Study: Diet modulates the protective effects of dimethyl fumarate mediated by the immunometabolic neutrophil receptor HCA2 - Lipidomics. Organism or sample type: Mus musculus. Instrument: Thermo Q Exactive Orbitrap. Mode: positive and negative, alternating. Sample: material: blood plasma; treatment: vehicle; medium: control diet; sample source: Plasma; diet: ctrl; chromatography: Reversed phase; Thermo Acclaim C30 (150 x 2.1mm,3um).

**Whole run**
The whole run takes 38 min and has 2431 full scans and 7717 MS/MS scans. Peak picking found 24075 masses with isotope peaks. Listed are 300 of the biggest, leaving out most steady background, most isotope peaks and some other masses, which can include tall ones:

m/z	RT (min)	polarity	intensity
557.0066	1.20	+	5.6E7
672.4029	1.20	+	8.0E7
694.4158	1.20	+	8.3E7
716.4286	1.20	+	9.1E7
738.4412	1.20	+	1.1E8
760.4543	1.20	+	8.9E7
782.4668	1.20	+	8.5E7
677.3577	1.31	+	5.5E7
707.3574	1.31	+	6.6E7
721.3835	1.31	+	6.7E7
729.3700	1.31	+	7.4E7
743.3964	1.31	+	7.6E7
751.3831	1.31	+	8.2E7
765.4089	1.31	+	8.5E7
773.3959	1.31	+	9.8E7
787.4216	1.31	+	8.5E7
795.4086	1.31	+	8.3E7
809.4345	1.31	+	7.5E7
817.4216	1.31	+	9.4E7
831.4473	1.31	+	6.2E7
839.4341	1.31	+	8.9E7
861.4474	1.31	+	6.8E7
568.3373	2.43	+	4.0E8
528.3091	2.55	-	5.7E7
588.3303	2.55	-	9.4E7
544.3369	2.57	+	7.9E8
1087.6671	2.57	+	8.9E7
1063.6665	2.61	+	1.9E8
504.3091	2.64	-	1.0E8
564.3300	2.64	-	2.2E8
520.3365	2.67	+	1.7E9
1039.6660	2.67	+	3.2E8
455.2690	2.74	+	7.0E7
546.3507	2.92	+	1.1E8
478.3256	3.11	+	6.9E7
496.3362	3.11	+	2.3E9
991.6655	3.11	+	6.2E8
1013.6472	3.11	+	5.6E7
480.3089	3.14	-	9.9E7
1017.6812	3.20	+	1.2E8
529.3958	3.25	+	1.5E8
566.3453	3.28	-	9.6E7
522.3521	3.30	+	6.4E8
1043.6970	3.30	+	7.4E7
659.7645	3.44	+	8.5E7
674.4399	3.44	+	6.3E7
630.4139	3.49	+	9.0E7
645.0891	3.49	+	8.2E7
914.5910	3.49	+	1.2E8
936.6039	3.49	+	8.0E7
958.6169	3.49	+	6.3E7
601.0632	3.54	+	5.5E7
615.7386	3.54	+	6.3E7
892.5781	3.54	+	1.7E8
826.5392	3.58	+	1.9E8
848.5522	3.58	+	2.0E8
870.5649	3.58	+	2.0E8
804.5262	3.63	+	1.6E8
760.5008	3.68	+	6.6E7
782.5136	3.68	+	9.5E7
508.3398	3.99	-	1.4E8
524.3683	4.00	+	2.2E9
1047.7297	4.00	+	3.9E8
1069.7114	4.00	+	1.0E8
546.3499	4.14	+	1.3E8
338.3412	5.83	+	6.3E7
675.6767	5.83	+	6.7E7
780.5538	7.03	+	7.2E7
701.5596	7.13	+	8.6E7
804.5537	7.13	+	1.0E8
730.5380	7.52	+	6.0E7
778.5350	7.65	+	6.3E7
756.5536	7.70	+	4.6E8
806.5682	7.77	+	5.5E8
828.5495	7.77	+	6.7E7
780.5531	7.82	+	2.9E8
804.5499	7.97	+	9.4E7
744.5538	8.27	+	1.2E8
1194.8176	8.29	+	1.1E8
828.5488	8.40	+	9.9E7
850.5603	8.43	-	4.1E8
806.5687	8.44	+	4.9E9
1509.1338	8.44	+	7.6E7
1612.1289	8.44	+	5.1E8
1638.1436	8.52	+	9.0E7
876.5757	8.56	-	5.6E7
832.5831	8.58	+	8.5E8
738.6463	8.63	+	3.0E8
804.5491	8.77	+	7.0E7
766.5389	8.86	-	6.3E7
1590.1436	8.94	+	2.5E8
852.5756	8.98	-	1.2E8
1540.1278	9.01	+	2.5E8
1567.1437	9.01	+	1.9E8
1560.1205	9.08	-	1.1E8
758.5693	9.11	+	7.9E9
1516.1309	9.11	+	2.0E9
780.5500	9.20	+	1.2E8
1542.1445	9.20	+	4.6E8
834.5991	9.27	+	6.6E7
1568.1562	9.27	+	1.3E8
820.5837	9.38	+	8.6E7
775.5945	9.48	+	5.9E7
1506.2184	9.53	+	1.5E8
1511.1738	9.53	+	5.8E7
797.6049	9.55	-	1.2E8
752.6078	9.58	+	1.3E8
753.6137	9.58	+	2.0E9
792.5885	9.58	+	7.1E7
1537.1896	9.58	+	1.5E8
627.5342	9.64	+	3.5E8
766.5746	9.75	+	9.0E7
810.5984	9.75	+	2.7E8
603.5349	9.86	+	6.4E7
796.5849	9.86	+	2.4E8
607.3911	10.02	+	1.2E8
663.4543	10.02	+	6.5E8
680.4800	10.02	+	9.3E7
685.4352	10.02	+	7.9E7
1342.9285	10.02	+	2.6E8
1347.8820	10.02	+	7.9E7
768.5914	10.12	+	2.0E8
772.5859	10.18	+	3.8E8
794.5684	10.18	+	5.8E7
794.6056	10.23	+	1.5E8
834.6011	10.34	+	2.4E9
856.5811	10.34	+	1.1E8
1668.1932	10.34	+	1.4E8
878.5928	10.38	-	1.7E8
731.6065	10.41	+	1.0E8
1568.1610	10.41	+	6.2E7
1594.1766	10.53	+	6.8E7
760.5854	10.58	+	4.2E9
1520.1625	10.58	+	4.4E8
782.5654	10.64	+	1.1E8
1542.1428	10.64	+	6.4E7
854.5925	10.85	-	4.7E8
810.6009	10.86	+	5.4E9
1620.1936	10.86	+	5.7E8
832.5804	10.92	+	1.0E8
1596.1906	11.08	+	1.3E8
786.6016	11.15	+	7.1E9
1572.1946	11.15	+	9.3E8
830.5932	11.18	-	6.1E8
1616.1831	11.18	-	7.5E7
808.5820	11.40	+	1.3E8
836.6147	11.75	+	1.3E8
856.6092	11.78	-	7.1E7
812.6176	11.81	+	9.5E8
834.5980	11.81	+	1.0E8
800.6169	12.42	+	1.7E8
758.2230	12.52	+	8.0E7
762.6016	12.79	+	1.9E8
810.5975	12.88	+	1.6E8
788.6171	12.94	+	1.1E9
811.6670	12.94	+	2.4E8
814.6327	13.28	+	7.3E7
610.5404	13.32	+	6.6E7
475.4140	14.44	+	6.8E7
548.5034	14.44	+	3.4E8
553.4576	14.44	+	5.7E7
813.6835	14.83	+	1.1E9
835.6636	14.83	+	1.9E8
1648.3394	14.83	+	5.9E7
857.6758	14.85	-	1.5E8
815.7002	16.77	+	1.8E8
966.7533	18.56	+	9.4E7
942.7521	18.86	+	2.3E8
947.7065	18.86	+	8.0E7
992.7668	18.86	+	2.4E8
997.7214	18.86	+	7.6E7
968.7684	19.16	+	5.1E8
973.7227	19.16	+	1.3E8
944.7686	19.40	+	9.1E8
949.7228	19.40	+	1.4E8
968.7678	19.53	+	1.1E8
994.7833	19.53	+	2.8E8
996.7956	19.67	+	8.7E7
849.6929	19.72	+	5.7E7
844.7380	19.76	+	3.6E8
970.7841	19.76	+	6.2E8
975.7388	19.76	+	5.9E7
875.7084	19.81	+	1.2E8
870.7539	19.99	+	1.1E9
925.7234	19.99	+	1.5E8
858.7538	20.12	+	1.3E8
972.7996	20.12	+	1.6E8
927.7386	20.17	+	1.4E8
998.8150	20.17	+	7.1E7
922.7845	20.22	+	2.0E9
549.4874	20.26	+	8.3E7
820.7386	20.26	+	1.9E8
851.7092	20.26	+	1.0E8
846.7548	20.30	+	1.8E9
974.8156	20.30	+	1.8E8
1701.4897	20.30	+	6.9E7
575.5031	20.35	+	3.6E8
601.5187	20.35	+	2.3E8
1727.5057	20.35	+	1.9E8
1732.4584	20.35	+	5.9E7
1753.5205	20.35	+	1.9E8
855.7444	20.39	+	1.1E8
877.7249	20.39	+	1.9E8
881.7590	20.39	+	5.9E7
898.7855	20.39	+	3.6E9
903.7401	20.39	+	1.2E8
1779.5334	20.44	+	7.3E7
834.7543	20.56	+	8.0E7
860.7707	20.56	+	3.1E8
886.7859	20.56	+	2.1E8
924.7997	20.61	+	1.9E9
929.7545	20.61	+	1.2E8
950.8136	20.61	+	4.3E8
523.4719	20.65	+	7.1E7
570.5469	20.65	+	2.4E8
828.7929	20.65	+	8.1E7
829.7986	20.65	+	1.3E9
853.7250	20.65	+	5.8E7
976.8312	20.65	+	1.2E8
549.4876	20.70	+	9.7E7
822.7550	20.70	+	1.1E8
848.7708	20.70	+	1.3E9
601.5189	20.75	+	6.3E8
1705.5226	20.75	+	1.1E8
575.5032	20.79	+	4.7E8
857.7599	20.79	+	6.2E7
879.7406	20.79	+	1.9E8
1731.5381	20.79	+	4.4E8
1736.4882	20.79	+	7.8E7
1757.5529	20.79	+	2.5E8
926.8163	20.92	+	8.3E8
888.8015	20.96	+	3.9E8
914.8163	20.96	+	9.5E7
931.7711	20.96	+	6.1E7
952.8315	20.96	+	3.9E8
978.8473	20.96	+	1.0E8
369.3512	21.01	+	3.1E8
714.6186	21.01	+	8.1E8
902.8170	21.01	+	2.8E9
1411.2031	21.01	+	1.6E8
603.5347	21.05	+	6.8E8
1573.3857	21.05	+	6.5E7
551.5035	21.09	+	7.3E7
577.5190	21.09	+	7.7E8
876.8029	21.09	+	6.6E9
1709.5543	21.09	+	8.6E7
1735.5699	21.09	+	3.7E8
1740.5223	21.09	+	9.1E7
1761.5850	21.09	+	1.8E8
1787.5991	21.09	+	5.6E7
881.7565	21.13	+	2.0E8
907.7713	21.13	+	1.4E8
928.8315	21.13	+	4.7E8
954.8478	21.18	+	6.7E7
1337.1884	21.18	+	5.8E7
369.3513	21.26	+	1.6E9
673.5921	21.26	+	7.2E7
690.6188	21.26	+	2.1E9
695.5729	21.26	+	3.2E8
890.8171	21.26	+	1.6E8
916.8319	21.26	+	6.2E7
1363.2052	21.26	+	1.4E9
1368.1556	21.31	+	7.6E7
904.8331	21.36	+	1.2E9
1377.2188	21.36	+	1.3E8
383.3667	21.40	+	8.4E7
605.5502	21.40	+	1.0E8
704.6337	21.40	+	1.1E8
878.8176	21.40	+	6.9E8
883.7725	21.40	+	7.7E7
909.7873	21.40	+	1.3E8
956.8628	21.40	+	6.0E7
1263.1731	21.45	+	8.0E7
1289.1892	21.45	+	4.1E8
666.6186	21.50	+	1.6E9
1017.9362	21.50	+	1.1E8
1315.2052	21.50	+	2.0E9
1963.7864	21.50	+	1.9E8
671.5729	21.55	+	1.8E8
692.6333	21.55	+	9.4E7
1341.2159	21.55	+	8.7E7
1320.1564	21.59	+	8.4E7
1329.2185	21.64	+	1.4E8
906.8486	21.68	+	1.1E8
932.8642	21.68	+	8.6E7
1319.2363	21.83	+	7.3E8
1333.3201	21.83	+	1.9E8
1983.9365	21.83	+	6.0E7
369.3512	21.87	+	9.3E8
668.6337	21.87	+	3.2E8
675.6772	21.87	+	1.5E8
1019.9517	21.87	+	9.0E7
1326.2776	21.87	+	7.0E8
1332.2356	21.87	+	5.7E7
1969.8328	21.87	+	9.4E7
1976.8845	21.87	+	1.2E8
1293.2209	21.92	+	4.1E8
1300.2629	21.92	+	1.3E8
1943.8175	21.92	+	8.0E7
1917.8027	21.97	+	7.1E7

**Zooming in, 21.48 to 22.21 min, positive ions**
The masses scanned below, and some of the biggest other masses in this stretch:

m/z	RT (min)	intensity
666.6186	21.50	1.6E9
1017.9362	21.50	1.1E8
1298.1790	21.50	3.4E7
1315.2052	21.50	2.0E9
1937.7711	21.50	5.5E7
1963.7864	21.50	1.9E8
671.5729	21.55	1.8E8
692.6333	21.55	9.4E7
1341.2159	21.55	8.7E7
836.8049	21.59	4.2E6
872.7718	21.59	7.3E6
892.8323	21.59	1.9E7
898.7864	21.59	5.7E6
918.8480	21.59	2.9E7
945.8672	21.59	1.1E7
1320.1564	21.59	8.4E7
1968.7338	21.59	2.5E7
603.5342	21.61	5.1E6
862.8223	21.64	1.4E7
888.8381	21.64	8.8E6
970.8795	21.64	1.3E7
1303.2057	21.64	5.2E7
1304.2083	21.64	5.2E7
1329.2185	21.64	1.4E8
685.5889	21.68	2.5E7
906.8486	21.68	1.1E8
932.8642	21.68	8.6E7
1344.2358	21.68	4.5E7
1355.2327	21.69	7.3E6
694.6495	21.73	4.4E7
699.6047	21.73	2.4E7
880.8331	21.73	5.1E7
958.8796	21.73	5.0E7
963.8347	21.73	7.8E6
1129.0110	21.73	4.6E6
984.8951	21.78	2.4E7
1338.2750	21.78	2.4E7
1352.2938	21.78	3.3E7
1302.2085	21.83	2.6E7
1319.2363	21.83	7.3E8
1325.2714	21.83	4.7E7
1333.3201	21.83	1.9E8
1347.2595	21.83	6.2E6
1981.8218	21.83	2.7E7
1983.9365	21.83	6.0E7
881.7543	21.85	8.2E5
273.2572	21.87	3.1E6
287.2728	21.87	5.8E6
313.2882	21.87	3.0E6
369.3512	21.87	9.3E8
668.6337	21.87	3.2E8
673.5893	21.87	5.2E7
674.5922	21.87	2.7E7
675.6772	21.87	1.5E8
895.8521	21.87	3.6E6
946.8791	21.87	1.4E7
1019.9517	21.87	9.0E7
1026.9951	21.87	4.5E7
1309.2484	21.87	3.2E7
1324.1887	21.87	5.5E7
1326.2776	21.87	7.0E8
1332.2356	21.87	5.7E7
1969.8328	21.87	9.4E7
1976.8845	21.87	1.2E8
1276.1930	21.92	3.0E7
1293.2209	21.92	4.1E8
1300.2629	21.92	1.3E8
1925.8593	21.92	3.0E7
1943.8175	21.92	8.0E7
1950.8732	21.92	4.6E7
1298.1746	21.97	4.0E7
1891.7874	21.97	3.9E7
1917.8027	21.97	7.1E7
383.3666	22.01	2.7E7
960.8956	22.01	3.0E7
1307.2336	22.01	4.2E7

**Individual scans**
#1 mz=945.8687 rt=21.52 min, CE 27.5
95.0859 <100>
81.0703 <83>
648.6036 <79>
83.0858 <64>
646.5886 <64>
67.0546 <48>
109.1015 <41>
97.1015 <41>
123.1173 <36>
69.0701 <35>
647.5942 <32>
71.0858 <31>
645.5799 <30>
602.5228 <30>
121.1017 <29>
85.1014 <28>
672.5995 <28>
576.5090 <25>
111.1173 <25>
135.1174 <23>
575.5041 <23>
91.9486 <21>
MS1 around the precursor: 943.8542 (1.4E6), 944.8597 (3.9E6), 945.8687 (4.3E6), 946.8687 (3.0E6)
Ion formula C60H114NO6+; adduct and structure open. The selected precursor is its M+1 isotope peak.

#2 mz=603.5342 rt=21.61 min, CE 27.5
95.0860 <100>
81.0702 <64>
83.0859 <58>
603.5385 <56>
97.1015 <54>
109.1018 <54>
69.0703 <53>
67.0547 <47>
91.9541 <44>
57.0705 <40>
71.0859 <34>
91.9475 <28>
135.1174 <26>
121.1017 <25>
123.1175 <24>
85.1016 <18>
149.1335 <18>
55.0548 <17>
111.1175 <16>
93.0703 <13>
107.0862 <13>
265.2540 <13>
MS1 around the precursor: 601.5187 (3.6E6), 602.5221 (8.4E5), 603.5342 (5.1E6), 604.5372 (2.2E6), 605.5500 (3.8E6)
C39H71O4+; most likely C39H72O5 as [M+H-H2O]+. No structure assigned.
Peak assignments: 603.5385 C39H71O4+ (precursor); 265.2540 C18H33O+; 149.1335 C11H17+; 135.1174 C10H15+; 123.1175 C9H15+; 121.1017 C9H13+; 111.1175 C8H15+; 109.1018 C8H13+; 107.0862 C8H11+; 97.1015 C7H13+; 95.0860 C7H11+; 93.0703 C7H9+; 85.1016 C6H13+; 83.0859 C6H11+; 81.0702 C6H9+; 71.0859 C5H11+; 69.0703 C5H9+; 67.0547 C5H7+; 57.0705 C4H9+; 55.0548 C4H7+

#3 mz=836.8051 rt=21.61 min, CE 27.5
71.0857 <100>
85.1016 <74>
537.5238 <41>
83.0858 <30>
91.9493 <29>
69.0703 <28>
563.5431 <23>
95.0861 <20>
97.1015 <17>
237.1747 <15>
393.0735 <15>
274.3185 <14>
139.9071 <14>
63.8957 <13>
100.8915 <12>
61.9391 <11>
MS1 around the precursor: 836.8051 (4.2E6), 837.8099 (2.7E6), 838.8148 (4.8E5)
C53H106NO5+; most likely C53H102O5 as [M+NH4]+. No structure assigned.
Peak assignments: 563.5431 C37H71O3+; 537.5238 C35H69O3+; 97.1015 C7H13+; 95.0861 C7H11+; 85.1016 C6H13+; 83.0858 C6H11+; 71.0857 C5H11+; 69.0703 C5H9+

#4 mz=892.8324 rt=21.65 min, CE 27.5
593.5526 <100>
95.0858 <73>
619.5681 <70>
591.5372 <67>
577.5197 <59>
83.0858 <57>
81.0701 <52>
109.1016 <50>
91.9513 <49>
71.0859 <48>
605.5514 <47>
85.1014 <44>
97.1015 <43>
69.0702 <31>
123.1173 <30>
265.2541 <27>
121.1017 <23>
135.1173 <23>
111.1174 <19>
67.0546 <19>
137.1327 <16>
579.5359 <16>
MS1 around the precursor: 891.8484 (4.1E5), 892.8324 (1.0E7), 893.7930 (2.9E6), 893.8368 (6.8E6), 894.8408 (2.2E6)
triacylglycerol; TG 53:1; C56H106O6; [M+NH4]+.
Peak assignments: 619.5681 C40H75O4+; 605.5514 C39H73O4+; 593.5526 C38H73O4+; 591.5372 C38H71O4+; 579.5359 C37H71O4+; 577.5197 C37H69O4+; 265.2541 C18H33O+; 137.1327 C10H17+; 135.1173 C10H15+; 123.1173 C9H15+; 121.1017 C9H13+; 111.1174 C8H15+; 109.1016 C8H13+; 97.1015 C7H13+; 95.0858 C7H11+; 85.1014 C6H13+; 83.0858 C6H11+; 81.0701 C6H9+; 71.0859 C5H11+; 69.0702 C5H9+; 67.0546 C5H7+

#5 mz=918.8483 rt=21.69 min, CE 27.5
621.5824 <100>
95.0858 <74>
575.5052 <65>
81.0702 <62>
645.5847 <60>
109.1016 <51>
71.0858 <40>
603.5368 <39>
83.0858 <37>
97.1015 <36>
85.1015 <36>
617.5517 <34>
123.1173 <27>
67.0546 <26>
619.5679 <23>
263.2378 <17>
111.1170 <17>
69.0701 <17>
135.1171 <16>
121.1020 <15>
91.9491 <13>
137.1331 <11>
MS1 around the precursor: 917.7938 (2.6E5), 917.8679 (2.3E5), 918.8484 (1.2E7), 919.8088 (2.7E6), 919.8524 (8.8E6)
Level 3: TG 55:2 | C58H108O6 | [M+NH4]+.
Peak assignments: 645.5847 C42H77O4+; 621.5824 C40H77O4+; 619.5679 C40H75O4+; 617.5517 C40H73O4+; 603.5368 C39H71O4+; 575.5052 C37H67O4+; 263.2378 C18H31O+; 137.1331 C10H17+; 135.1171 C10H15+; 123.1173 C9H15+; 121.1020 C9H13+; 111.1170 C8H15+; 109.1016 C8H13+; 97.1015 C7H13+; 95.0858 C7H11+; 85.1015 C6H13+; 83.0858 C6H11+; 81.0702 C6H9+; 71.0858 C5H11+; 69.0701 C5H9+; 67.0546 C5H7+

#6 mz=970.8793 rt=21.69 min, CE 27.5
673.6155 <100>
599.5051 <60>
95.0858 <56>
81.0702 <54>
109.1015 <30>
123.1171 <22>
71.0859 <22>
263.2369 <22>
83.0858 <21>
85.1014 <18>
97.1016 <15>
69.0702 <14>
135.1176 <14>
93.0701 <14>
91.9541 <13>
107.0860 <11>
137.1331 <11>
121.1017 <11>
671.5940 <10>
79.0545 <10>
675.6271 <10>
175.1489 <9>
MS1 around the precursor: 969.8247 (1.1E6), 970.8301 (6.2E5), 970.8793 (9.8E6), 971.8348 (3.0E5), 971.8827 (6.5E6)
triacylglycerol; TG 59:4; C62H112O6; [M+NH4]+.
Peak assignments: 675.6271 C44H83O4+; 673.6155 C44H81O4+; 671.5940 C44H79O4+; 599.5051 C39H67O4+; 263.2369 C18H31O+; 175.1489 C13H19+; 137.1331 C10H17+; 135.1176 C10H15+; 123.1171 C9H15+; 121.1017 C9H13+; 109.1015 C8H13+; 107.0860 C8H11+; 97.1016 C7H13+; 95.0858 C7H11+; 93.0701 C7H9+; 85.1014 C6H13+; 83.0858 C6H11+; 81.0702 C6H9+; 79.0545 C6H7+; 71.0859 C5H11+; 69.0702 C5H9+

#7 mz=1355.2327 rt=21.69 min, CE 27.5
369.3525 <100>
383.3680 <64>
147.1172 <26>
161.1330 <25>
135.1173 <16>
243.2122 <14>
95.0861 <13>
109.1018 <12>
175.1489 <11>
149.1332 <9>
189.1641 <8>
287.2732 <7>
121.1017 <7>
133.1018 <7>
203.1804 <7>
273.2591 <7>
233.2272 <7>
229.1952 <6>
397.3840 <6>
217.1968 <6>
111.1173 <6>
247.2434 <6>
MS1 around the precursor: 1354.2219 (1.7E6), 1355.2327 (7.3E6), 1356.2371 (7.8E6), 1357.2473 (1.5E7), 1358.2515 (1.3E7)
Fragments with one fitting formula: 161.1330 C12H17+, 149.1332 C11H17+, 147.1172 C11H15+, 135.1173 C10H15+, 133.1018 C10H13+, 121.1017 C9H13+, 111.1173 C8H15+, 109.1018 C8H13+, 95.0861 C7H11+.

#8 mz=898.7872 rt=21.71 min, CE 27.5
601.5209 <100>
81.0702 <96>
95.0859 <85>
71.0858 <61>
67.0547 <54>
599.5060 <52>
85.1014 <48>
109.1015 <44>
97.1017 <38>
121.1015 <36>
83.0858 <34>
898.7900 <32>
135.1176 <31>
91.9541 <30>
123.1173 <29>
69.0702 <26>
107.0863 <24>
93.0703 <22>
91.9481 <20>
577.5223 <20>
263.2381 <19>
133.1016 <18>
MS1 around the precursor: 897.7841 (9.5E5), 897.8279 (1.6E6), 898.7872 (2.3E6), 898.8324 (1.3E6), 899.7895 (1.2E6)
triacylglycerol; TG 54:5; C57H100O6; [M+NH4]+.
Peak assignments: 898.7900 C57H104NO6+ (precursor); 601.5209 C39H69O4+; 599.5060 C39H67O4+; 577.5223 C37H69O4+; 263.2381 C18H31O+; 135.1176 C10H15+; 133.1016 C10H13+; 123.1173 C9H15+; 121.1015 C9H13+; 109.1015 C8H13+; 107.0863 C8H11+; 97.1017 C7H13+; 95.0859 C7H11+; 93.0703 C7H9+; 85.1014 C6H13+; 83.0858 C6H11+; 81.0702 C6H9+; 71.0858 C5H11+; 69.0702 C5H9+; 67.0547 C5H7+

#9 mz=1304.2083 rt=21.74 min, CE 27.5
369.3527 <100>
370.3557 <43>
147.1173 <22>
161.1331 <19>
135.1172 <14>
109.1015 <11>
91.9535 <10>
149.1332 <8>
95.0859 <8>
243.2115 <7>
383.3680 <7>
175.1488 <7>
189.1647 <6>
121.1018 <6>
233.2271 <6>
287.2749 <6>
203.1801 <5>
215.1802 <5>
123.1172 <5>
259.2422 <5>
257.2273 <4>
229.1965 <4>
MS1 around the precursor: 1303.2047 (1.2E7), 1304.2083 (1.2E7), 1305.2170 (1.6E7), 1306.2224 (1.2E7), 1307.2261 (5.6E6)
Fragments with one fitting formula: 161.1331 C12H17+, 149.1332 C11H17+, 147.1173 C11H15+, 135.1172 C10H15+, 123.1172 C9H15+, 121.1018 C9H13+, 109.1015 C8H13+, 95.0859 C7H11+.

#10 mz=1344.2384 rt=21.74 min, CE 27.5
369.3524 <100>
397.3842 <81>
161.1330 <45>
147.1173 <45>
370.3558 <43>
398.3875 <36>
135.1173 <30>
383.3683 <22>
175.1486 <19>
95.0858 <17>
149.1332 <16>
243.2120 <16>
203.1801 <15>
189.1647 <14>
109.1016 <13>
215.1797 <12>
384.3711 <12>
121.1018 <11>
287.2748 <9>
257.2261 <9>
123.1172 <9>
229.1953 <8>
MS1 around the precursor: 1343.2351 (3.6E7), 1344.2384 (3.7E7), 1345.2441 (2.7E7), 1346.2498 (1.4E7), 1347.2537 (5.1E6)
Fragments with one fitting formula: 161.1330 C12H17+, 149.1332 C11H17+, 147.1173 C11H15+, 135.1173 C10H15+, 123.1172 C9H15+, 121.1018 C9H13+, 109.1016 C8H13+, 95.0858 C7H11+.

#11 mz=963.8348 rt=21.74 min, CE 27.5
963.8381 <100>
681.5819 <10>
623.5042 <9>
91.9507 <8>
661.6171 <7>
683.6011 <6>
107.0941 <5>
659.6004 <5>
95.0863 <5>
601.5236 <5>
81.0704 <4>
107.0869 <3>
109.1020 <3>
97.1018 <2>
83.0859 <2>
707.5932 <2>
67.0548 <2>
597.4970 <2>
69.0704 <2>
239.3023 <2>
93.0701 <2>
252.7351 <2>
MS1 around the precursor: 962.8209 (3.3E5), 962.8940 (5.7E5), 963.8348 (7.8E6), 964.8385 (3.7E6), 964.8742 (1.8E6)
C61H112NaO6+; most likely C61H112O6 as [M+Na]+. No structure assigned. Class: Glycerolipids.
Peak assignments: 963.8381 C61H112NaO6+ (precursor); 707.5932 C45H80NaO4+; 623.5042 C39H68NaO4+; 109.1020 C8H13+; 107.0869 C8H11+; 97.1018 C7H13+; 95.0863 C7H11+; 93.0701 C7H9+; 83.0859 C6H11+; 81.0704 C6H9+; 69.0704 C5H9+; 67.0548 C5H7+

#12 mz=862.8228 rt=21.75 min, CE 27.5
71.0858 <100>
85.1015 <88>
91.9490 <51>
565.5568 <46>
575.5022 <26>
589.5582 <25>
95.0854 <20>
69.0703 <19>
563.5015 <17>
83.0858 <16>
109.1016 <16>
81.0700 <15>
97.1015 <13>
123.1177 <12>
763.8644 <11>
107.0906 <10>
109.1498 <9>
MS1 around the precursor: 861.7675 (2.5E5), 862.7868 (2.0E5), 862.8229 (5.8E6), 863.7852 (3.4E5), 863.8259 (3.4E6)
Best ion formula, uncertain: C55H108NO5+.
Peak assignments: 589.5582 C39H73O3+; 565.5568 C37H73O3+; 563.5015 C36H67O4+; 123.1177 C9H15+; 109.1016 C8H13+; 97.1015 C7H13+; 95.0854 C7H11+; 85.1015 C6H13+; 83.0858 C6H11+; 81.0700 C6H9+; 71.0858 C5H11+; 69.0703 C5H9+

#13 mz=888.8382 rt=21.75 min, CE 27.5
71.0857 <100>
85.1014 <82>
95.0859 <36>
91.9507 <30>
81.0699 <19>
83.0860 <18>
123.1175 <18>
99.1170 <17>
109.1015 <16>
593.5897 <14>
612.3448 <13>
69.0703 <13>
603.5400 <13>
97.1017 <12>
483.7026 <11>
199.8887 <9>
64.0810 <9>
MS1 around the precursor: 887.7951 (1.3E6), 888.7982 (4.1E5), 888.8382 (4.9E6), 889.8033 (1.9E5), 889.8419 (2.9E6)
Best ion formula, uncertain: C57H110NO5+.
Peak assignments: 603.5400 C39H71O4+; 593.5897 C39H77O3+; 123.1175 C9H15+; 109.1015 C8H13+; 99.1170 C7H15+; 97.1017 C7H13+; 95.0859 C7H11+; 85.1014 C6H13+; 83.0860 C6H11+; 81.0699 C6H9+; 71.0857 C5H11+; 69.0703 C5H9+

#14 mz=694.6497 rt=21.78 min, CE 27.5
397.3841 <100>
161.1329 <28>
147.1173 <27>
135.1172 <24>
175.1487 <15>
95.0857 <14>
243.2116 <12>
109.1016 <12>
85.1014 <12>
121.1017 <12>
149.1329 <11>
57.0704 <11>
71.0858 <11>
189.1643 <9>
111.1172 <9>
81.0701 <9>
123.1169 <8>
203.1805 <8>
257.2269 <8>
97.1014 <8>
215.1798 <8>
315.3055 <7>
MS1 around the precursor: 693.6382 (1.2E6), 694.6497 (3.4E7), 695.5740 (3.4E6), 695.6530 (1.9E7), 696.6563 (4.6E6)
Likely SE 29:1/18:2, CCCCCC=CCC=CCCCCCCCC(=O)OC1CCC2(C)C(=CCC3C2CCC2(C)C(C(C)CCC(CC)C(C)C)CCC32)C1 or a close isomer (C47H80O2, [M+NH4]+). Class: Steroids and steroid derivatives.
Candidates for C47H80O2 [M+NH4]+, with the chance of each: 48% SE 29:1/18:2, CCCCCC=CCC=CCCCCCCCC(=O)OC1CCC2(C)C(=CCC3C2CCC2(C)C(C(C)CCC(CC)C(C)C)CCC32)C1; 52% not listed
Peak assignments: 397.3841 C29H49+; 315.3055 C23H39+; 257.2269 C19H29+; 243.2116 C18H27+; 215.1798 C16H23+; 203.1805 C15H23+; 189.1643 C14H21+; 175.1487 C13H19+; 161.1329 C12H17+; 149.1329 C11H17+; 147.1173 C11H15+; 135.1172 C10H15+; 123.1169 C9H15+; 121.1017 C9H13+; 111.1172 C8H15+; 109.1016 C8H13+; 97.1014 C7H13+; 95.0857 C7H11+; 85.1014 C6H13+; 81.0701 C6H9+; 71.0858 C5H11+; 57.0704 C4H9+

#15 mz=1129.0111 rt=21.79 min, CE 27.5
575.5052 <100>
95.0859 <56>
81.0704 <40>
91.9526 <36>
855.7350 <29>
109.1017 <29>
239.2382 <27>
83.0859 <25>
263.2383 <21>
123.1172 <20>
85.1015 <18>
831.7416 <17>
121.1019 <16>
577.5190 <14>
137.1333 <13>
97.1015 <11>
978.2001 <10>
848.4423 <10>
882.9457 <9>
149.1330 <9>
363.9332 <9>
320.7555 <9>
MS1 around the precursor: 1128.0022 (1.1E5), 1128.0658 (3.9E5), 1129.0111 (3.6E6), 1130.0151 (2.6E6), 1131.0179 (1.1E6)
Fragments with one fitting formula: 149.1330 C11H17+, 137.1333 C10H17+, 123.1172 C9H15+, 121.1019 C9H13+, 109.1017 C8H13+, 97.1015 C7H13+, 95.0859 C7H11+, 85.1015 C6H13+, 83.0859 C6H11+, 81.0704 C6H9+.

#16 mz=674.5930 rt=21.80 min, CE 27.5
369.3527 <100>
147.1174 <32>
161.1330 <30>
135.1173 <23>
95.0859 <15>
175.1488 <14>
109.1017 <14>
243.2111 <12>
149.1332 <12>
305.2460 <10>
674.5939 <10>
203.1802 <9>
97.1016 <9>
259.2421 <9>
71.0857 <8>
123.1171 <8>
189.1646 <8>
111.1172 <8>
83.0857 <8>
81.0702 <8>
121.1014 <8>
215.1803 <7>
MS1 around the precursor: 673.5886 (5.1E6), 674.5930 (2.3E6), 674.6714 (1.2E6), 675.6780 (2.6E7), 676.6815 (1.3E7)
Probably CE 18:1, C45H78O2, as [M+Na]+. The selected precursor is its M+1 isotope peak.

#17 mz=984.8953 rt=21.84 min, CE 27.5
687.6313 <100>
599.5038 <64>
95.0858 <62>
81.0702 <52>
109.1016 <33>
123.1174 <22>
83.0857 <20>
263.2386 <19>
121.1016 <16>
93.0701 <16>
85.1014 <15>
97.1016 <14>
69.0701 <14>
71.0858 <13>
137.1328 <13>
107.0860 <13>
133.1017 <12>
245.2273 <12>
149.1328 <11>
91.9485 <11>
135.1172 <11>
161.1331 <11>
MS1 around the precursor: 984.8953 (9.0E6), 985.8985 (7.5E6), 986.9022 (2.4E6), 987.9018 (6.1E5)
Level 3: TG 60:4 | C63H114O6 | [M+NH4]+. Only the total of carbons and double bonds is known.
Peak assignments: 687.6313 C45H83O4+; 599.5038 C39H67O4+; 263.2386 C18H31O+; 245.2273 C18H29+; 161.1331 C12H17+; 149.1328 C11H17+; 137.1328 C10H17+; 135.1172 C10H15+; 133.1017 C10H13+; 123.1174 C9H15+; 121.1016 C9H13+; 109.1016 C8H13+; 107.0860 C8H11+; 97.1016 C7H13+; 95.0858 C7H11+; 93.0701 C7H9+; 85.1014 C6H13+; 83.0857 C6H11+; 81.0702 C6H9+; 71.0858 C5H11+; 69.0701 C5H9+

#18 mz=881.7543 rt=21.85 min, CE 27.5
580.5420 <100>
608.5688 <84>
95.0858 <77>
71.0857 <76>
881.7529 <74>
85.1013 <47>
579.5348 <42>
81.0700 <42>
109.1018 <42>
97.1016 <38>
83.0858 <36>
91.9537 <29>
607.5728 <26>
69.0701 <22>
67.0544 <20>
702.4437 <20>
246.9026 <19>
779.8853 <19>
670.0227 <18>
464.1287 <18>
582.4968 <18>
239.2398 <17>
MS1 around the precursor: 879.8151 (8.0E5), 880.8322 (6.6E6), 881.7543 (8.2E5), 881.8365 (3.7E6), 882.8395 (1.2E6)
Best ion formula, uncertain: C55H102NaO6+.
Peak assignments: 881.7529 C55H102NaO6+ (precursor); 607.5728 C39H75O4+; 109.1018 C8H13+; 97.1016 C7H13+; 95.0858 C7H11+; 85.1013 C6H13+; 83.0858 C6H11+; 81.0700 C6H9+; 71.0857 C5H11+; 69.0701 C5H9+; 67.0544 C5H7+

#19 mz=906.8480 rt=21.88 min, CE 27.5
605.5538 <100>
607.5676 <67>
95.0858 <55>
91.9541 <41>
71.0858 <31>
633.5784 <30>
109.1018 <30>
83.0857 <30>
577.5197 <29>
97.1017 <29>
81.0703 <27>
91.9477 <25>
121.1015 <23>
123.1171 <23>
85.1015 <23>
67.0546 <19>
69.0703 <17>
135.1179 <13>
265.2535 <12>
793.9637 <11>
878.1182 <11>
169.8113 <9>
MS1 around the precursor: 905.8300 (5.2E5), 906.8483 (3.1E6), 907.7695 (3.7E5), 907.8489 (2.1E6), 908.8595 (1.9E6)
triacylglycerol; TG 54:1; C57H108O6; [M+NH4]+. Only the total of carbons and double bonds is known.
Peak assignments: 633.5784 C41H77O4+; 607.5676 C39H75O4+; 605.5538 C39H73O4+; 577.5197 C37H69O4+; 265.2535 C18H33O+; 135.1179 C10H15+; 123.1171 C9H15+; 121.1015 C9H13+; 109.1018 C8H13+; 97.1017 C7H13+; 95.0858 C7H11+; 85.1015 C6H13+; 83.0857 C6H11+; 81.0703 C6H9+; 71.0858 C5H11+; 69.0703 C5H9+; 67.0546 C5H7+

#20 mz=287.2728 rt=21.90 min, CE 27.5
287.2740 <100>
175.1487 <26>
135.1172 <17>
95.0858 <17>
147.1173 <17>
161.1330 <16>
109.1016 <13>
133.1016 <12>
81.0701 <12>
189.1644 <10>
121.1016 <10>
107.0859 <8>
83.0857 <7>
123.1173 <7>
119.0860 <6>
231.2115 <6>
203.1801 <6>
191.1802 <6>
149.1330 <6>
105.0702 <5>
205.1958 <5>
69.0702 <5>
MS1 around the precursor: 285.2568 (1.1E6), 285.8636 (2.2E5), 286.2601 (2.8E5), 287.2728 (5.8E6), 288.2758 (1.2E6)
Ion formula C21H35+; adduct and structure open.
Peak assignments: 287.2740 C21H35+ (precursor); 231.2115 C17H27+; 205.1958 C15H25+; 203.1801 C15H23+; 191.1802 C14H23+; 189.1644 C14H21+; 175.1487 C13H19+; 161.1330 C12H17+; 149.1330 C11H17+; 147.1173 C11H15+; 135.1172 C10H15+; 133.1016 C10H13+; 123.1173 C9H15+; 121.1016 C9H13+; 119.0860 C9H11+; 109.1016 C8H13+; 107.0859 C8H11+; 105.0702 C8H9+; 95.0858 C7H11+; 83.0857 C6H11+; 81.0701 C6H9+; 69.0702 C5H9+

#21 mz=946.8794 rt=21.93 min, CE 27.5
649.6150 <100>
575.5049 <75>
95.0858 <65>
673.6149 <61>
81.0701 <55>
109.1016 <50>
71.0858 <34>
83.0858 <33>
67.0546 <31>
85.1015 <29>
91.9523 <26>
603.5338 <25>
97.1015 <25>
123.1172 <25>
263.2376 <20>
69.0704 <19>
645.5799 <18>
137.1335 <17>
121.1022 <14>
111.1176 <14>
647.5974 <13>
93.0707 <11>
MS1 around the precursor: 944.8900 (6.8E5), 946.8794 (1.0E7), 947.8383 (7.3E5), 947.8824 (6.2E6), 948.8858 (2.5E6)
Level 3: TG 57:2 | C60H112O6 | [M+NH4]+.
Peak assignments: 673.6149 C44H81O4+; 649.6150 C42H81O4+; 647.5974 C42H79O4+; 645.5799 C42H77O4+; 603.5338 C39H71O4+; 575.5049 C37H67O4+; 263.2376 C18H31O+; 137.1335 C10H17+; 123.1172 C9H15+; 121.1022 C9H13+; 111.1176 C8H15+; 109.1016 C8H13+; 97.1015 C7H13+; 95.0858 C7H11+; 93.0707 C7H9+; 85.1015 C6H13+; 83.0858 C6H11+; 81.0701 C6H9+; 71.0858 C5H11+; 69.0704 C5H9+; 67.0546 C5H7+

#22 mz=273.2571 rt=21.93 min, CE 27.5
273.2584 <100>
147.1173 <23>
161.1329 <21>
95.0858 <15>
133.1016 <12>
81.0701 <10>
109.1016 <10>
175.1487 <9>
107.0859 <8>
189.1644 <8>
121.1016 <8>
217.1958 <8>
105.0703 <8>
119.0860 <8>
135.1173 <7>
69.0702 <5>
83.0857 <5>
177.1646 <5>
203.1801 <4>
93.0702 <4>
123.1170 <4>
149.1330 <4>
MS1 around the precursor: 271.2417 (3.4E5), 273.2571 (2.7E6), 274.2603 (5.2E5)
Ion formula C20H33+; adduct and structure open.
Peak assignments: 273.2584 C20H33+ (precursor); 217.1958 C16H25+; 203.1801 C15H23+; 189.1644 C14H21+; 177.1646 C13H21+; 175.1487 C13H19+; 161.1329 C12H17+; 149.1330 C11H17+; 147.1173 C11H15+; 135.1173 C10H15+; 133.1016 C10H13+; 123.1170 C9H15+; 121.1016 C9H13+; 119.0860 C9H11+; 109.1016 C8H13+; 107.0859 C8H11+; 105.0703 C8H9+; 95.0858 C7H11+; 93.0702 C7H9+; 83.0857 C6H11+; 81.0701 C6H9+; 69.0702 C5H9+

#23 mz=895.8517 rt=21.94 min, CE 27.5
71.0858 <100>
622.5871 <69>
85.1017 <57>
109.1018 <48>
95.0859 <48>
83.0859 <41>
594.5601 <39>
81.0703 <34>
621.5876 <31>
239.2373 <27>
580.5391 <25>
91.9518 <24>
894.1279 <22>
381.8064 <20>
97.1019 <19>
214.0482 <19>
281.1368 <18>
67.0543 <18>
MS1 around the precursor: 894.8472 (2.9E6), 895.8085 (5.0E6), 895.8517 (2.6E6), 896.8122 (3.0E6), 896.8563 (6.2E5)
Best ion formula, uncertain: C56H112NO6+. The spectrum may be mixed.

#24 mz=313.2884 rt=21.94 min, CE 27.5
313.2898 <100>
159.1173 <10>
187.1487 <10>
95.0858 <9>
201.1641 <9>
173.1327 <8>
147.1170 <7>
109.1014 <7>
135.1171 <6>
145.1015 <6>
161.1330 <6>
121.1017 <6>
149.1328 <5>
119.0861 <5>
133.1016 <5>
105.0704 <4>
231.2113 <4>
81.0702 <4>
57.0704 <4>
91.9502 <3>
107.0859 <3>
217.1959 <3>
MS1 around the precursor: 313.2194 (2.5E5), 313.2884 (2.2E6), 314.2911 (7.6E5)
Ion formula C23H37+; adduct and structure open.
Peak assignments: 313.2898 C23H37+ (precursor); 231.2113 C17H27+; 217.1959 C16H25+; 201.1641 C15H21+; 187.1487 C14H19+; 173.1327 C13H17+; 161.1330 C12H17+; 159.1173 C12H15+; 149.1328 C11H17+; 147.1170 C11H15+; 145.1015 C11H13+; 135.1171 C10H15+; 133.1016 C10H13+; 121.1017 C9H13+; 119.0861 C9H11+; 109.1014 C8H13+; 107.0859 C8H11+; 105.0704 C8H9+; 95.0858 C7H11+; 81.0702 C6H9+; 57.0704 C4H9+

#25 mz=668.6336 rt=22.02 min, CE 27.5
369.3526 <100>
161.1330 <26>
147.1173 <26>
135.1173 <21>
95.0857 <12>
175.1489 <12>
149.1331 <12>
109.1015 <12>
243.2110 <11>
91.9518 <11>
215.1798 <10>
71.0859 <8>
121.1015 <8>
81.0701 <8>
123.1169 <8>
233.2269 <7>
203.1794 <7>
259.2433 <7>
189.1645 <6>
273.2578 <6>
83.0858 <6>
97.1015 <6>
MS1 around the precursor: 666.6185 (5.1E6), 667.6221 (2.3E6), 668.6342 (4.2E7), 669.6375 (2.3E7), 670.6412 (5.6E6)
Fragments are those of a cholesteryl ester. Mass fits CE 18:1, C45H78O2, as [M+NH4]+.
Peak assignments: 369.3526 C27H45+; 273.2578 C20H33+; 259.2433 C19H31+; 243.2110 C18H27+; 233.2269 C17H29+; 215.1798 C16H23+; 203.1794 C15H23+; 189.1645 C14H21+; 175.1489 C13H19+; 161.1330 C12H17+; 149.1331 C11H17+; 147.1173 C11H15+; 135.1173 C10H15+; 123.1169 C9H15+; 121.1015 C9H13+; 109.1015 C8H13+; 97.1015 C7H13+; 95.0857 C7H11+; 83.0858 C6H11+; 81.0701 C6H9+; 71.0859 C5H11+

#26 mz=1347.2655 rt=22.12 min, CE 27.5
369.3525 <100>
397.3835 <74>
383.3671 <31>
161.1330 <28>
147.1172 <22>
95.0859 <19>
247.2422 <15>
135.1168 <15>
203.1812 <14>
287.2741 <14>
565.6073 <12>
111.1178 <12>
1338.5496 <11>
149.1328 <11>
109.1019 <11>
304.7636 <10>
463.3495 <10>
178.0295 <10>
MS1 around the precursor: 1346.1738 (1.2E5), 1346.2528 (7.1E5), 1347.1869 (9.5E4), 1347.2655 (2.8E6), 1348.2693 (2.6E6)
SE 28:1/18:1, CCCCCCCCC=CCCCCCCCC(=O)OC1CCC2(C)C(=CCC3C2CCC2(C)C(C(C)CCC(C)C(C)C)CCC32)C1 or a close isomer (C46H80O2, [2M+NH4]+). Class: Steroids and steroid derivatives. Another ion of the same compound would help confirm this.
Peak assignments: 397.3835 C29H49+; 383.3671 C28H47+; 369.3525 C27H45+; 287.2741 C21H35+; 247.2422 C18H31+; 203.1812 C15H23+; 161.1330 C12H17+; 149.1328 C11H17+; 147.1172 C11H15+; 135.1168 C10H15+; 111.1178 C8H15+; 109.1019 C8H13+; 95.0859 C7H11+

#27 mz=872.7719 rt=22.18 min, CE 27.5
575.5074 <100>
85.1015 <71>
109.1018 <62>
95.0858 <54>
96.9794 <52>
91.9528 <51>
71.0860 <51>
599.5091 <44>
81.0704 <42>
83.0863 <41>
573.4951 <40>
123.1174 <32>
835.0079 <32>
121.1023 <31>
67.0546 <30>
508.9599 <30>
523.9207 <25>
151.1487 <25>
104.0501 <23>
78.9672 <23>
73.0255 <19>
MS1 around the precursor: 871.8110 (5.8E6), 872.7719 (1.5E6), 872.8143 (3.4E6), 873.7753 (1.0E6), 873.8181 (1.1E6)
Ion formula C55H102NO6+; adduct and structure open.
Peak assignments: 599.5091 C39H67O4+; 575.5074 C37H67O4+; 151.1487 C11H19+; 123.1174 C9H15+; 121.1023 C9H13+; 109.1018 C8H13+; 95.0858 C7H11+; 85.1015 C6H13+; 83.0863 C6H11+; 81.0704 C6H9+; 71.0860 C5H11+; 67.0546 C5H7+

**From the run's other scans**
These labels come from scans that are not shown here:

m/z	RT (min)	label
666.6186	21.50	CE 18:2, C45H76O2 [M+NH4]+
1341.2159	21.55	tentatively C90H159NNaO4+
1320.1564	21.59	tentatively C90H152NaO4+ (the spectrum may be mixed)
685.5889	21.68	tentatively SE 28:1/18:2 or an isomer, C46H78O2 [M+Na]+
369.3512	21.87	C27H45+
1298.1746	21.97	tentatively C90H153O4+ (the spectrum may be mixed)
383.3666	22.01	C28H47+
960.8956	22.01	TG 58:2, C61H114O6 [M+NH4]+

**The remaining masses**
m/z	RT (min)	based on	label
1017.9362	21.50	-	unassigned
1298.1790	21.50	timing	probably [2M+H]+ of the molecule that gives 666.6186 (CE 18:2)
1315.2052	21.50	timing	probably [2M+NH4]+ of the molecule that gives 666.6186 (CE 18:2)
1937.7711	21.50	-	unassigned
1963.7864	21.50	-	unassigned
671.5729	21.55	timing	probably [M+Na]+ of the molecule that gives 666.6186 (CE 18:2)
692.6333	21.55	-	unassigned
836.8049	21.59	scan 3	probably C53H102O5 [M+NH4]+
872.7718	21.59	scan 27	C55H102NO6+
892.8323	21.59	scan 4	TG 53:1, C56H106O6 [M+NH4]+
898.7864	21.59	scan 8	TG 54:5, C57H100O6 [M+NH4]+
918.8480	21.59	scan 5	TG 55:2, C58H108O6 [M+NH4]+
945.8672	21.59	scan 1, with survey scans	probably an isotope peak of 944.8631
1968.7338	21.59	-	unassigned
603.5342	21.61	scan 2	probably C39H72O5 [M+H-H2O]+
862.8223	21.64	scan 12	tentatively C55H108NO5+
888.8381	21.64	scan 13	tentatively C57H110NO5+
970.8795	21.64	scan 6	TG 59:4, C62H112O6 [M+NH4]+
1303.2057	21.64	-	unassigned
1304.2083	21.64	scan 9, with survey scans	probably an isotope peak of 1303.2057
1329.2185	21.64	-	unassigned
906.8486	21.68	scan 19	TG 54:1, C57H108O6 [M+NH4]+
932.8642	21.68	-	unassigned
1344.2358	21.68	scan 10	unassigned
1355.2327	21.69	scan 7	unassigned
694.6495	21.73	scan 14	likely SE 29:1/18:2 or an isomer, C47H80O2 [M+NH4]+
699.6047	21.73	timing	probably [M+Na]+ of the molecule that gives 694.6495 (likely SE 29:1/18:2 or an isomer)
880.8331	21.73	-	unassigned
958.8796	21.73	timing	probably [M+NH4]+ of the molecule that gives 963.8347 (C61H112O6)
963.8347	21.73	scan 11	probably C61H112O6 [M+Na]+
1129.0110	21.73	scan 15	unassigned
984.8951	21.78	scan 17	TG 60:4, C63H114O6 [M+NH4]+
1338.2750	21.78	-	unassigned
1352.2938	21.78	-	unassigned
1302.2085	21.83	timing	probably [2M+H]+ of the molecule that gives 668.6337 (CE 18:1)
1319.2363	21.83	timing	probably [2M+NH4]+ of the molecule that gives 668.6337 (CE 18:1)
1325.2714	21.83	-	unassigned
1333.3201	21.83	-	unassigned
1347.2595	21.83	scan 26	likely SE 28:1/18:1 or an isomer, C46H80O2 [2M+NH4]+
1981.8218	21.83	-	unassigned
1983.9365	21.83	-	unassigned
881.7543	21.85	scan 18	tentatively C55H102NaO6+
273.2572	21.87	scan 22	C20H33+
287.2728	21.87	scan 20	C21H35+
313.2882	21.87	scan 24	C23H37+
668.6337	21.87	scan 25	CE 18:1, C45H78O2 [M+NH4]+
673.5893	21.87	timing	probably [M+Na]+ of the molecule that gives 668.6337 (CE 18:1)
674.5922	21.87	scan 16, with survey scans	probably an isotope peak of 673.5893
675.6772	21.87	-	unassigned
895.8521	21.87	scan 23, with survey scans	probably an isotope peak of 894.8475
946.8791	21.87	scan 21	TG 57:2, C60H112O6 [M+NH4]+
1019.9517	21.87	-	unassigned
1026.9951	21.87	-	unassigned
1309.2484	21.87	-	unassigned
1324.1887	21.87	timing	probably [2M+Na]+ of the molecule that gives 668.6337 (CE 18:1)
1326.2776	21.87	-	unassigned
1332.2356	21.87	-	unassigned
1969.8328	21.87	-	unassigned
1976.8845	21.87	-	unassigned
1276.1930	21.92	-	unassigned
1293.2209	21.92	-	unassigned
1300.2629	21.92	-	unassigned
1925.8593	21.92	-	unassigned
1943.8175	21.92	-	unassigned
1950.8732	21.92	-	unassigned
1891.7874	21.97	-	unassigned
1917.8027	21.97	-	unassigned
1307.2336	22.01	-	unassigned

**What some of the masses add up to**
- At 21.50 min, 4 masses probably come from one molecule, CE 18:2 (C45H76O2): 666.6186 [M+NH4]+, 671.5729 [M+Na]+, 1298.1790 [2M+H]+ and 1315.2052 [2M+NH4]+.
- At 21.73 min, 2 masses probably come from one molecule, likely SE 29:1/18:2 or an isomer (C47H80O2): 694.6495 [M+NH4]+ and 699.6047 [M+Na]+.
- At 21.73 min, 2 masses probably come from one molecule, C61H112O6: 963.8347 [M+Na]+ and 958.8796 [M+NH4]+.
- At 21.87 min, 5 masses probably come from one molecule, CE 18:1 (C45H78O2): 668.6337 [M+NH4]+, 673.5893 [M+Na]+, 1302.2085 [2M+H]+, 1324.1887 [2M+Na]+ and 1319.2363 [2M+NH4]+.